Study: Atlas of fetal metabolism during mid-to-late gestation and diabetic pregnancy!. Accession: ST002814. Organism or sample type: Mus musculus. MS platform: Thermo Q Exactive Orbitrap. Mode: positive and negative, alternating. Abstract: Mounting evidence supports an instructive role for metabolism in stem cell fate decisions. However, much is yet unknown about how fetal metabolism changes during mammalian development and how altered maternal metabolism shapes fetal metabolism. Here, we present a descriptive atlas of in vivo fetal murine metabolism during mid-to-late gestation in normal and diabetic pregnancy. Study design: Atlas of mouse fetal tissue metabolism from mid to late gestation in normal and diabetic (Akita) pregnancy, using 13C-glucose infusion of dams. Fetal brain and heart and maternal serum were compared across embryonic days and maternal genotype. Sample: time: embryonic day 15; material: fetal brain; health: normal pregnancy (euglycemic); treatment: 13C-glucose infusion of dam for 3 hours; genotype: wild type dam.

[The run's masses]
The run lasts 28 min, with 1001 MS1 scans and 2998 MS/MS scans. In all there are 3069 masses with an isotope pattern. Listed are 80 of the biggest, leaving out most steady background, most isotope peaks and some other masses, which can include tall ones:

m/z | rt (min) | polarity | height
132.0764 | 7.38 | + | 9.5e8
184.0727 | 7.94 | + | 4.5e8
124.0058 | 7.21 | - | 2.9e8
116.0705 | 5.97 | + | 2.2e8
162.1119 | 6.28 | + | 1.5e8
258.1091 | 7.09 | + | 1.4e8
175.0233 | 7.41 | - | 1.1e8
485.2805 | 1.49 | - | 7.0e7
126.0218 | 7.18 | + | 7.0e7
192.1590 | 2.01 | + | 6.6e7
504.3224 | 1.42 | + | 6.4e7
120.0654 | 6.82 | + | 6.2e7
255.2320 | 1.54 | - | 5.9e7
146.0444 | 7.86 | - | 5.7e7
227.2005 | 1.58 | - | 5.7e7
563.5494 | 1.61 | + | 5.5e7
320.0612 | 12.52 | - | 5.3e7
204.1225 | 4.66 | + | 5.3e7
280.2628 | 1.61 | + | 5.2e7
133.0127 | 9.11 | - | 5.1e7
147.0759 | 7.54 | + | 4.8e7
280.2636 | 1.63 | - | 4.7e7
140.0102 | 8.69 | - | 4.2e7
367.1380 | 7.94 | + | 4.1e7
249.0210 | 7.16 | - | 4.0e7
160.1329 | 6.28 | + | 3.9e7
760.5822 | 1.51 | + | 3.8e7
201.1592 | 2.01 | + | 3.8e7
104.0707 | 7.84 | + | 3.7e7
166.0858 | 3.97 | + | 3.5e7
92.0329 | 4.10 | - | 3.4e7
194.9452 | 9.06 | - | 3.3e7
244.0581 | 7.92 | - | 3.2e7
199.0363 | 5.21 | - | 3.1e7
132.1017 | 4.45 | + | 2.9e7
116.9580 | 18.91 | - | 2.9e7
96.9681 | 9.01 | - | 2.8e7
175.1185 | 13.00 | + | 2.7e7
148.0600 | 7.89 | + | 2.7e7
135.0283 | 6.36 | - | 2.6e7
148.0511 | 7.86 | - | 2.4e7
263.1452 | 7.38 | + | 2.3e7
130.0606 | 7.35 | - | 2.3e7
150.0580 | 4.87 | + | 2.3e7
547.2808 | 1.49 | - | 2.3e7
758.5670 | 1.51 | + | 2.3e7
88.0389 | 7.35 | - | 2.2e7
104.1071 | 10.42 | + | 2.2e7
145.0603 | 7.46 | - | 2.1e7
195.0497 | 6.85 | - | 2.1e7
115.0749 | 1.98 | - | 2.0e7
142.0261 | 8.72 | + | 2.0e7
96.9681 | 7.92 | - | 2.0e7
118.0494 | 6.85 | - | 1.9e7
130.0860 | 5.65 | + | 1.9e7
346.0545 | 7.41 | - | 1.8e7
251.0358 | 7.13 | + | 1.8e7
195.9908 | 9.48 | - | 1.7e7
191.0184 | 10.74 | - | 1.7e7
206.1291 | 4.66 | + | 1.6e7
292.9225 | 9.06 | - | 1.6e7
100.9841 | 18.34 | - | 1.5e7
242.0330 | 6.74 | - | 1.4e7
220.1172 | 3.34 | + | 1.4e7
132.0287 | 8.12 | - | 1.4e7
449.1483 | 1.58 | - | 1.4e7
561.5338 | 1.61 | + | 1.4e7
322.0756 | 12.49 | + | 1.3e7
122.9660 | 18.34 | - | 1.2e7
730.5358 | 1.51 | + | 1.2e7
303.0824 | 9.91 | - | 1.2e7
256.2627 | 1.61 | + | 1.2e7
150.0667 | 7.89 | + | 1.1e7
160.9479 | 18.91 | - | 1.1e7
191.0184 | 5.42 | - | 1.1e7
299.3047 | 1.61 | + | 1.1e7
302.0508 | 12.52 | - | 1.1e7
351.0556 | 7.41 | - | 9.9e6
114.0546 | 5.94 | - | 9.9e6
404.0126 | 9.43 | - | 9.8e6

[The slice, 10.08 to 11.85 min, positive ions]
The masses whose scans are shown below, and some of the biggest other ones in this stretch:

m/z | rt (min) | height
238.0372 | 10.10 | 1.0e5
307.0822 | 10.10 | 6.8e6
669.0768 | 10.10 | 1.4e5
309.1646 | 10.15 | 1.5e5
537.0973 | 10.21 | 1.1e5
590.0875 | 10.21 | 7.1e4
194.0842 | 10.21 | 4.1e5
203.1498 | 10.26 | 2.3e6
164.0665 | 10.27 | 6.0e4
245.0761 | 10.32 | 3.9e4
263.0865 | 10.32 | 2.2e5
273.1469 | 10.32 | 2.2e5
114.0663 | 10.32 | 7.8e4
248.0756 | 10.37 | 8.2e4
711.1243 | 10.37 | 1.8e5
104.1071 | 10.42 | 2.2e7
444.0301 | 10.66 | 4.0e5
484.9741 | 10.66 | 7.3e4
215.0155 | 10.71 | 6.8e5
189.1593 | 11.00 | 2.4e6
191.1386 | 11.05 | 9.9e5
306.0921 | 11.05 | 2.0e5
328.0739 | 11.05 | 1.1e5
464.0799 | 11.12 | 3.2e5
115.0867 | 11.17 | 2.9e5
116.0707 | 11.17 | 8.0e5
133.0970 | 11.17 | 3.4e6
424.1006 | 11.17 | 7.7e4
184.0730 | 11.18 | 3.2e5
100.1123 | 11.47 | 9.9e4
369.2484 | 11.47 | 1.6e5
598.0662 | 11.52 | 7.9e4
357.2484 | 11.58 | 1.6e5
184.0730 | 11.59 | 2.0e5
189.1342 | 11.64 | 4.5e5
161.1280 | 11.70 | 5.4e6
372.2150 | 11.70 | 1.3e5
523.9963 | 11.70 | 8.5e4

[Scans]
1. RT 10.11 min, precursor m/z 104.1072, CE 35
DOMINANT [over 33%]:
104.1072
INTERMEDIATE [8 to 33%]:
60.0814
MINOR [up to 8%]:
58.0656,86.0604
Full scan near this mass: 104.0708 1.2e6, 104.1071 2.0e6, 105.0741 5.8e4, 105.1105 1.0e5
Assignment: Likely Choline, C[N+](C)(C)CCO (C5H14NO, [M]+).
Chance of each structure for C5H14NO [M]+:
Choline, C[N+](C)(C)CCO 89%
other 11%
Assigned peaks:
58.0656 C3H8N+ dimethyliminium
60.0814 C3H10N+ protonated trimethylamine
104.1072 C5H14NO+ (precursor)

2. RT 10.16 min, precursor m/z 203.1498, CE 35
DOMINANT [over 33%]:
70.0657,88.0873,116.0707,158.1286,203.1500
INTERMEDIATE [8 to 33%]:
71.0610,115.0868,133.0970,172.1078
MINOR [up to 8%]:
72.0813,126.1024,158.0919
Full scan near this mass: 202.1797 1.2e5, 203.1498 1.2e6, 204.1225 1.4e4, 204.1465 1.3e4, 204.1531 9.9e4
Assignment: [M+H]+, C8H18N4O2, CN=C(NC)NCCCC(N)C(=O)O, Symmetric dimethylarginine [level 2] Alternative with the same formula: N,N-dimethylarginine (CN(C)C(N)=NCCCC(N)C(=O)O).
Assigned peaks:
70.0657 C4H8N+ loss of C4H11N3O2
71.0610 C3H7N2+ loss of C5H12N2O2
72.0813 C4H10N+ loss of C4H9N3O2
88.0873 C3H10N3+ loss of C5H9NO2
115.0868 C5H11N2O+ loss of C3H8N2O
116.0707 C5H10NO2+ loss of C3H9N3
126.1024 C6H12N3+ loss of C2H7NO2
133.0970 C5H13N2O2+ loss of C3H6N2
158.1286 C7H16N3O+ loss of CH3NO
172.1078 C7H14N3O2+ loss of CH5N
203.1500 C8H19N4O2+ (precursor)

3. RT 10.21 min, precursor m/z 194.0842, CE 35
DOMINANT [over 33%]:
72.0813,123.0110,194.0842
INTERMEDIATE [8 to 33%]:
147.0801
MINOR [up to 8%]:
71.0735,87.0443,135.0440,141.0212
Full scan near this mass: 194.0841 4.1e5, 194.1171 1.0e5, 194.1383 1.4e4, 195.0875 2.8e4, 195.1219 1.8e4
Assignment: Tentative composition C7H16NO3S+.
Assigned peaks:
72.0813 C4H10N+ loss of C3H6O3S
87.0443 C4H7O2+ loss of C3H9NOS
123.0110 C3H7O3S+ loss of C4H9N
194.0842 C7H16NO3S+ (precursor)

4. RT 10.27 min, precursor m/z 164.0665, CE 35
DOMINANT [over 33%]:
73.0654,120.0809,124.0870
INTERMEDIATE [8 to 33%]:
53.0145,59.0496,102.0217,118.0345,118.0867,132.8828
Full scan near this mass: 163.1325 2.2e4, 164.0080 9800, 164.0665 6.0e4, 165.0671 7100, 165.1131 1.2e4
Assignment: Not annotated.

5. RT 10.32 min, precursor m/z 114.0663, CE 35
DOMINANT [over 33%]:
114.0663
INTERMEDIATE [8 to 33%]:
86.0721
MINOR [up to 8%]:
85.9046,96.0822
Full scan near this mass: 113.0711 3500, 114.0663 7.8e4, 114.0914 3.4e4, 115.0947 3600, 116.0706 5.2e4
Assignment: Tentative composition C4H8N3O+.

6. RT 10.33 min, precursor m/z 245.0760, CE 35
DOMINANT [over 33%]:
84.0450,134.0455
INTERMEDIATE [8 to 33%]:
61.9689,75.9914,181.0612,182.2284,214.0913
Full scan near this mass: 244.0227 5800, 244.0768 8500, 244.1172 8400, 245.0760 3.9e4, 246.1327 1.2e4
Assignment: Ion C9H13N2O6+, likely [M+H]+ of C9H12N2O6; structure open.
Chance of each structure for C9H12N2O6 [M+H]+:
PyroGlu-Asp, O=C(O)CC(NC(=O)C1CCC(=O)N1)C(=O)O 45%
other 55%
Assigned peaks:
84.0450 C4H6NO+ loss of C5H7NO5
134.0455 C4H8NO4+ loss of C5H5NO2
181.0612 C8H9N2O3+ loss of CH2O2 + H2O

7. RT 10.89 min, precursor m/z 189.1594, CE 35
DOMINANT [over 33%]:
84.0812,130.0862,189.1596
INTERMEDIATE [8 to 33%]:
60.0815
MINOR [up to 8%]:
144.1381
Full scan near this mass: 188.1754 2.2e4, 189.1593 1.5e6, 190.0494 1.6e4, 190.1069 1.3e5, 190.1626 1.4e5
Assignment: The ion is C9H21N2O2+. Likely class: Carboxylic acids and derivatives.
Assigned peaks:
60.0815 C3H10N+ loss of C6H11NO2
84.0812 C5H10N+ loss of C4H11NO2
130.0862 C6H12NO2+ loss of C3H9N
144.1381 C8H18NO+ loss of CH3NO
189.1596 C9H21N2O2+ (precursor)

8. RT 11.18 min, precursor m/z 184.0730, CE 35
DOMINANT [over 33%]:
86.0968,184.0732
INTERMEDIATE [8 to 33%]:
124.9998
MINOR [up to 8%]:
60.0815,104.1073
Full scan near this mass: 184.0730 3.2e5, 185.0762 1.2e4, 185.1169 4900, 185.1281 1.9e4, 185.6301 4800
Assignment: Phosphocholine, C[N+](C)(C)CCOP(=O)([O-])O; C5H15NO4P, [M]+. No standard was run.
Chance of each structure for C5H14NO4P [M]+:
Phosphocholine, C[N+](C)(C)CCOP(=O)([O-])O 96%
other 4%
Assigned peaks:
60.0815 C3H10N+ protonated trimethylamine
86.0968 C5H12N+ loss of H3PO4
104.1073 C5H14NO+ choline
124.9998 C2H6O4P+ loss of C3H9N
184.0732 C5H15NO4P+ (precursor)

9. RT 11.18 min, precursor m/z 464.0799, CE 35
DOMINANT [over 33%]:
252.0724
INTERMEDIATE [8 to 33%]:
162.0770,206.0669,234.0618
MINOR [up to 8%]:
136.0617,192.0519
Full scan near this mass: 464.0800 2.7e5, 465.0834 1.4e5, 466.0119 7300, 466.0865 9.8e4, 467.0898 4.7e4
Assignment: Level 2: 2-[[9-[(2S,3S,4R,5R)-3,4-dihydroxy-5-(phosphonooxymethyl)oxolan-2-yl]purin-6-yl]amino]butanedioic acid | C14H18N5O11P | [M+H]+ | O=C(O)CC(Nc1ncnc2c1ncn2C1OC(COP(=O)(O)O)C(O)C1O)C(=O)O.
Assigned peaks:
136.0617 C5H6N5+ protonated adenine
192.0519 C7H6N5O2+

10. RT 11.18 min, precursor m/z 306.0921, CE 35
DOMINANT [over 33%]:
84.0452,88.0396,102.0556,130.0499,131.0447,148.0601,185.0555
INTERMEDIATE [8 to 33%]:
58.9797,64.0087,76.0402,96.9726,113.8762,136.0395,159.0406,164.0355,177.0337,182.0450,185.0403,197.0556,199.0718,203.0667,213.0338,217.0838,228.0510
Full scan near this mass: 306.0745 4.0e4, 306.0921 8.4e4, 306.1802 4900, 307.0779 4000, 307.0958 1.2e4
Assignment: Ion C10H16N3O8+, likely [M+H]+ of C10H15N3O8; structure open.
Chance of each structure for C10H15N3O8 [M+H]+:
NC(=O)NC(CC(=O)O)C(=O)NC(CCC(=O)O)C(=O)O (in silico) 23%
other 77%
Assigned peaks:
76.0402 C2H6NO2+
84.0452 C4H6NO+
88.0396 C3H6NO2+
102.0556 C4H8NO2+
130.0499 C5H8NO3+ loss of C5H8N2O5
131.0447 C4H7N2O3+ loss of C6H9NO5
136.0395 C7H6NO2+ loss of C3H10N2O6
148.0601 C5H10NO4+ loss of C5H6N2O4
159.0406 C5H7N2O4+ loss of C5H9NO4
182.0450 C8H8NO4+ loss of C2H8N2O4
185.0403 C3H9N2O7+ loss of C7H7NO
185.0555 C7H9N2O4+ loss of C3H7NO4
197.0556 C8H9N2O4+ loss of C2H7NO4
199.0718 C8H11N2O4+ loss of C2H5NO4
203.0667 C7H11N2O5+ loss of C3H5NO3
228.0510 C9H10NO6+ loss of CH6N2O2

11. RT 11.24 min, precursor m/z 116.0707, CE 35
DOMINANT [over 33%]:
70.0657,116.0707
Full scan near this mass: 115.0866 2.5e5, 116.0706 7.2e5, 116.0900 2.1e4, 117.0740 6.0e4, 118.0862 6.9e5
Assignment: Proline, O=C(O)C1CCCN1; C5H9NO2, [M+H]+. No standard was run.
Chance of each structure for C5H9NO2 [M+H]+:
Proline, O=C(O)C1CCCN1 91%
other 9%
Assigned peaks:
70.0657 C4H8N+ pyrrolinium (proline/pyrrolidine immonium)
116.0707 C5H10NO2+ (precursor)

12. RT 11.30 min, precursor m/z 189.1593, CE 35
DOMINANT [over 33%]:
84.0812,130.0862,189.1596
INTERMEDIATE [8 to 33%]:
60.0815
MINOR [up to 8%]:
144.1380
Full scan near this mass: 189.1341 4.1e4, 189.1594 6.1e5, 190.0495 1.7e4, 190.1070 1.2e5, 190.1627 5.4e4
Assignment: The ion is C9H21N2O2+.
Assigned peaks:
60.0815 C3H10N+ loss of C6H11NO2
84.0812 C5H10N+ loss of C4H11NO2
130.0862 C6H12NO2+ loss of C3H9N
144.1380 C8H18NO+ loss of CH3NO
189.1596 C9H21N2O2+ (precursor)

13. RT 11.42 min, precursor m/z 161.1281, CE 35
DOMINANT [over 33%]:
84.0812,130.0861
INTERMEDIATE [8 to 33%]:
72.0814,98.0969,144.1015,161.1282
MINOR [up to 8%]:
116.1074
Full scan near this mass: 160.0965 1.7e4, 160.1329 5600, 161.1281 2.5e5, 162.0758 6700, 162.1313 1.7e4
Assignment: Neutral formula C7H16N2O2 ([M+H]+); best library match N-Methyllysine, SMILES CNCCCCC(N)C(=O)O.
Assigned peaks:
84.0812 C5H10N+ loss of C2H7NO2
98.0969 C6H12N+ loss of CH5NO2
116.1074 C6H14NO+ loss of CH3NO
130.0861 C6H12NO2+ loss of CH5N
144.1015 C7H14NO2+ loss of NH3
161.1282 C7H17N2O2+ (precursor)

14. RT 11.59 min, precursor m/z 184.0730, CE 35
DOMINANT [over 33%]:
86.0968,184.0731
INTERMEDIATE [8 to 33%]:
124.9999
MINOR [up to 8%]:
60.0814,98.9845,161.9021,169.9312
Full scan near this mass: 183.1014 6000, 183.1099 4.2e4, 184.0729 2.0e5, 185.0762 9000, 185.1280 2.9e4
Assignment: Phosphocholine, C[N+](C)(C)CCOP(=O)([O-])O; C5H15NO4P, [M]+. No standard was run.
Chance of each structure for C5H14NO4P [M]+:
Phosphocholine, C[N+](C)(C)CCOP(=O)([O-])O 96%
other 4%
Assigned peaks:
60.0814 C3H10N+ protonated trimethylamine
86.0968 C5H12N+ loss of H3PO4
98.9845 H4O4P+ loss of C5H11N
124.9999 C2H6O4P+ loss of C3H9N
184.0731 C5H15NO4P+ (precursor)

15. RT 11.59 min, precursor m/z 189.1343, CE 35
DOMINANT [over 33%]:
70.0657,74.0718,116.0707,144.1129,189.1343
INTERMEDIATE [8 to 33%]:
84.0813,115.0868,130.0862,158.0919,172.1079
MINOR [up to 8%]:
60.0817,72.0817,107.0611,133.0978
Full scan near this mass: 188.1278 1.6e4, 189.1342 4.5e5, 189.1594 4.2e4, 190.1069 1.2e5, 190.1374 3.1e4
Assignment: Putatively Targinine (C7H16N4O2, [M+H]+): CNC(=N)NCCCC(N)C(=O)O.
Assigned peaks:
70.0657 C4H8N+ loss of C3H9N3O2
72.0817 C4H10N+ loss of C3H7N3O2
115.0868 C5H11N2O+ loss of C2H6N2O
116.0707 C5H10NO2+ (piece *CCCC(N)C(=O)O)
133.0978 C5H13N2O2+ (piece *NCCCC(N)C(=O)O)
144.1129 C6H14N3O+ loss of CH3NO
158.0919 C6H12N3O2+ loss of CH5N
172.1079 C7H14N3O2+ loss of NH3
189.1343 C7H17N4O2+ (precursor)

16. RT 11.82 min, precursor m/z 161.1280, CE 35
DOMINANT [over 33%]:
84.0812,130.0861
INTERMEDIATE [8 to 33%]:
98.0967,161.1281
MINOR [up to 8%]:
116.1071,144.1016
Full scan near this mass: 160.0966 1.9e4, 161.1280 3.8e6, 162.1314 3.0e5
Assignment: Putatively N-Methyllysine (C7H16N2O2, [M+H]+): C(N)(CCCCNC)C(=O)O.
Assigned peaks:
84.0812 C5H10N+ loss of C2H7NO2
98.0967 C6H12N+ loss of CH5NO2
116.1071 C6H14NO+ loss of CH3NO
130.0861 C6H12NO2+ loss of CH5N
144.1016 C7H14NO2+ loss of NH3
161.1281 C7H17N2O2+ (precursor)

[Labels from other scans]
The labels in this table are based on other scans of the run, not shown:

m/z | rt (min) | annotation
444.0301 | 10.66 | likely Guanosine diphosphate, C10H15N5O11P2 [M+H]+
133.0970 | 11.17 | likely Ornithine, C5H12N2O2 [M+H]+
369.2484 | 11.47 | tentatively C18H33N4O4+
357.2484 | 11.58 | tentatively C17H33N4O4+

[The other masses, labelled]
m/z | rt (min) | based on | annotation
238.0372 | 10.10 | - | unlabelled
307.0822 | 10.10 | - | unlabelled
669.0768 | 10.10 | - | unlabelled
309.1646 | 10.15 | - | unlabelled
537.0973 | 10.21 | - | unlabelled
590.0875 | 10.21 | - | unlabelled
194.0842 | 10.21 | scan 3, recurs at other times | tentatively C7H16NO3S+ (perhaps background, or a peak's tail)
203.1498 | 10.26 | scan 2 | putatively Symmetric dimethylarginine or an isomer, C8H18N4O2 [M+H]+
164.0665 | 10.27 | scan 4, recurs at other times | unlabelled (perhaps background, or a peak's tail)
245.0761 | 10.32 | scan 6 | probably C9H12N2O6 [M+H]+
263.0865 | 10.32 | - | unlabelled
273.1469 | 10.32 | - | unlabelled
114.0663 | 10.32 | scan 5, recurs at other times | tentatively C4H8N3O+ (perhaps background, or a peak's tail)
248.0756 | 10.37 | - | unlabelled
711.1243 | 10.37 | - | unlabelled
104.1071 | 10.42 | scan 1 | likely Choline, C5H14NO [M]+
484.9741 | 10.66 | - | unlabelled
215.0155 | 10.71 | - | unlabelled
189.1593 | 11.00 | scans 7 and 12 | C9H21N2O2+
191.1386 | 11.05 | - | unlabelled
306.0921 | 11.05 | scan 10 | probably C10H15N3O8 [M+H]+
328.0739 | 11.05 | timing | probably [M+Na]+ of the molecule that gives 306.0921 (C10H15N3O8)
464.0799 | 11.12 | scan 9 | putatively 2-[[9-[(2S,3S,4R,5R)-3,4-dihydroxy-5-(phosphonooxymethyl)oxolan-2-yl]purin-6-yl]amino]butanedioic acid, C14H18N5O11P [M+H]+
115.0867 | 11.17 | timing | probably [M+H-H2O]+ of the molecule that gives 133.0970 (likely Ornithine)
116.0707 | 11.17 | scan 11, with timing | Proline, C5H9NO2 [M+H]+, though it may just be [M+H-NH3]+ of the molecule that gives 133.0970 (likely Ornithine)
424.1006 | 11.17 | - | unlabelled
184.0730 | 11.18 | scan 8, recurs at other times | Phosphocholine, C5H15NO4P [M]+ (perhaps background, or a peak's tail)
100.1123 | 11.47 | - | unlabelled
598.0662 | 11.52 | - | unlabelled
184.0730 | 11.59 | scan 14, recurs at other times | Phosphocholine, C5H15NO4P [M]+ (perhaps background, or a peak's tail)
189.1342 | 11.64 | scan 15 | putatively Targinine, C7H16N4O2 [M+H]+
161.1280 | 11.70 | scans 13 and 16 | putatively N-Methyllysine, C7H16N2O2 [M+H]+
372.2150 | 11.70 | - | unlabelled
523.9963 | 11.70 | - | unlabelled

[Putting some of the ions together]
- At 11.05 min, 2 masses probably come from one molecule, C10H15N3O8: 306.0921 [M+H]+ and 328.0739 [M+Na]+.
- At 11.17 min, 2 masses probably come from one molecule, likely Ornithine (C5H12N2O2): 133.0970 [M+H]+ and 115.0867 [M+H-H2O]+.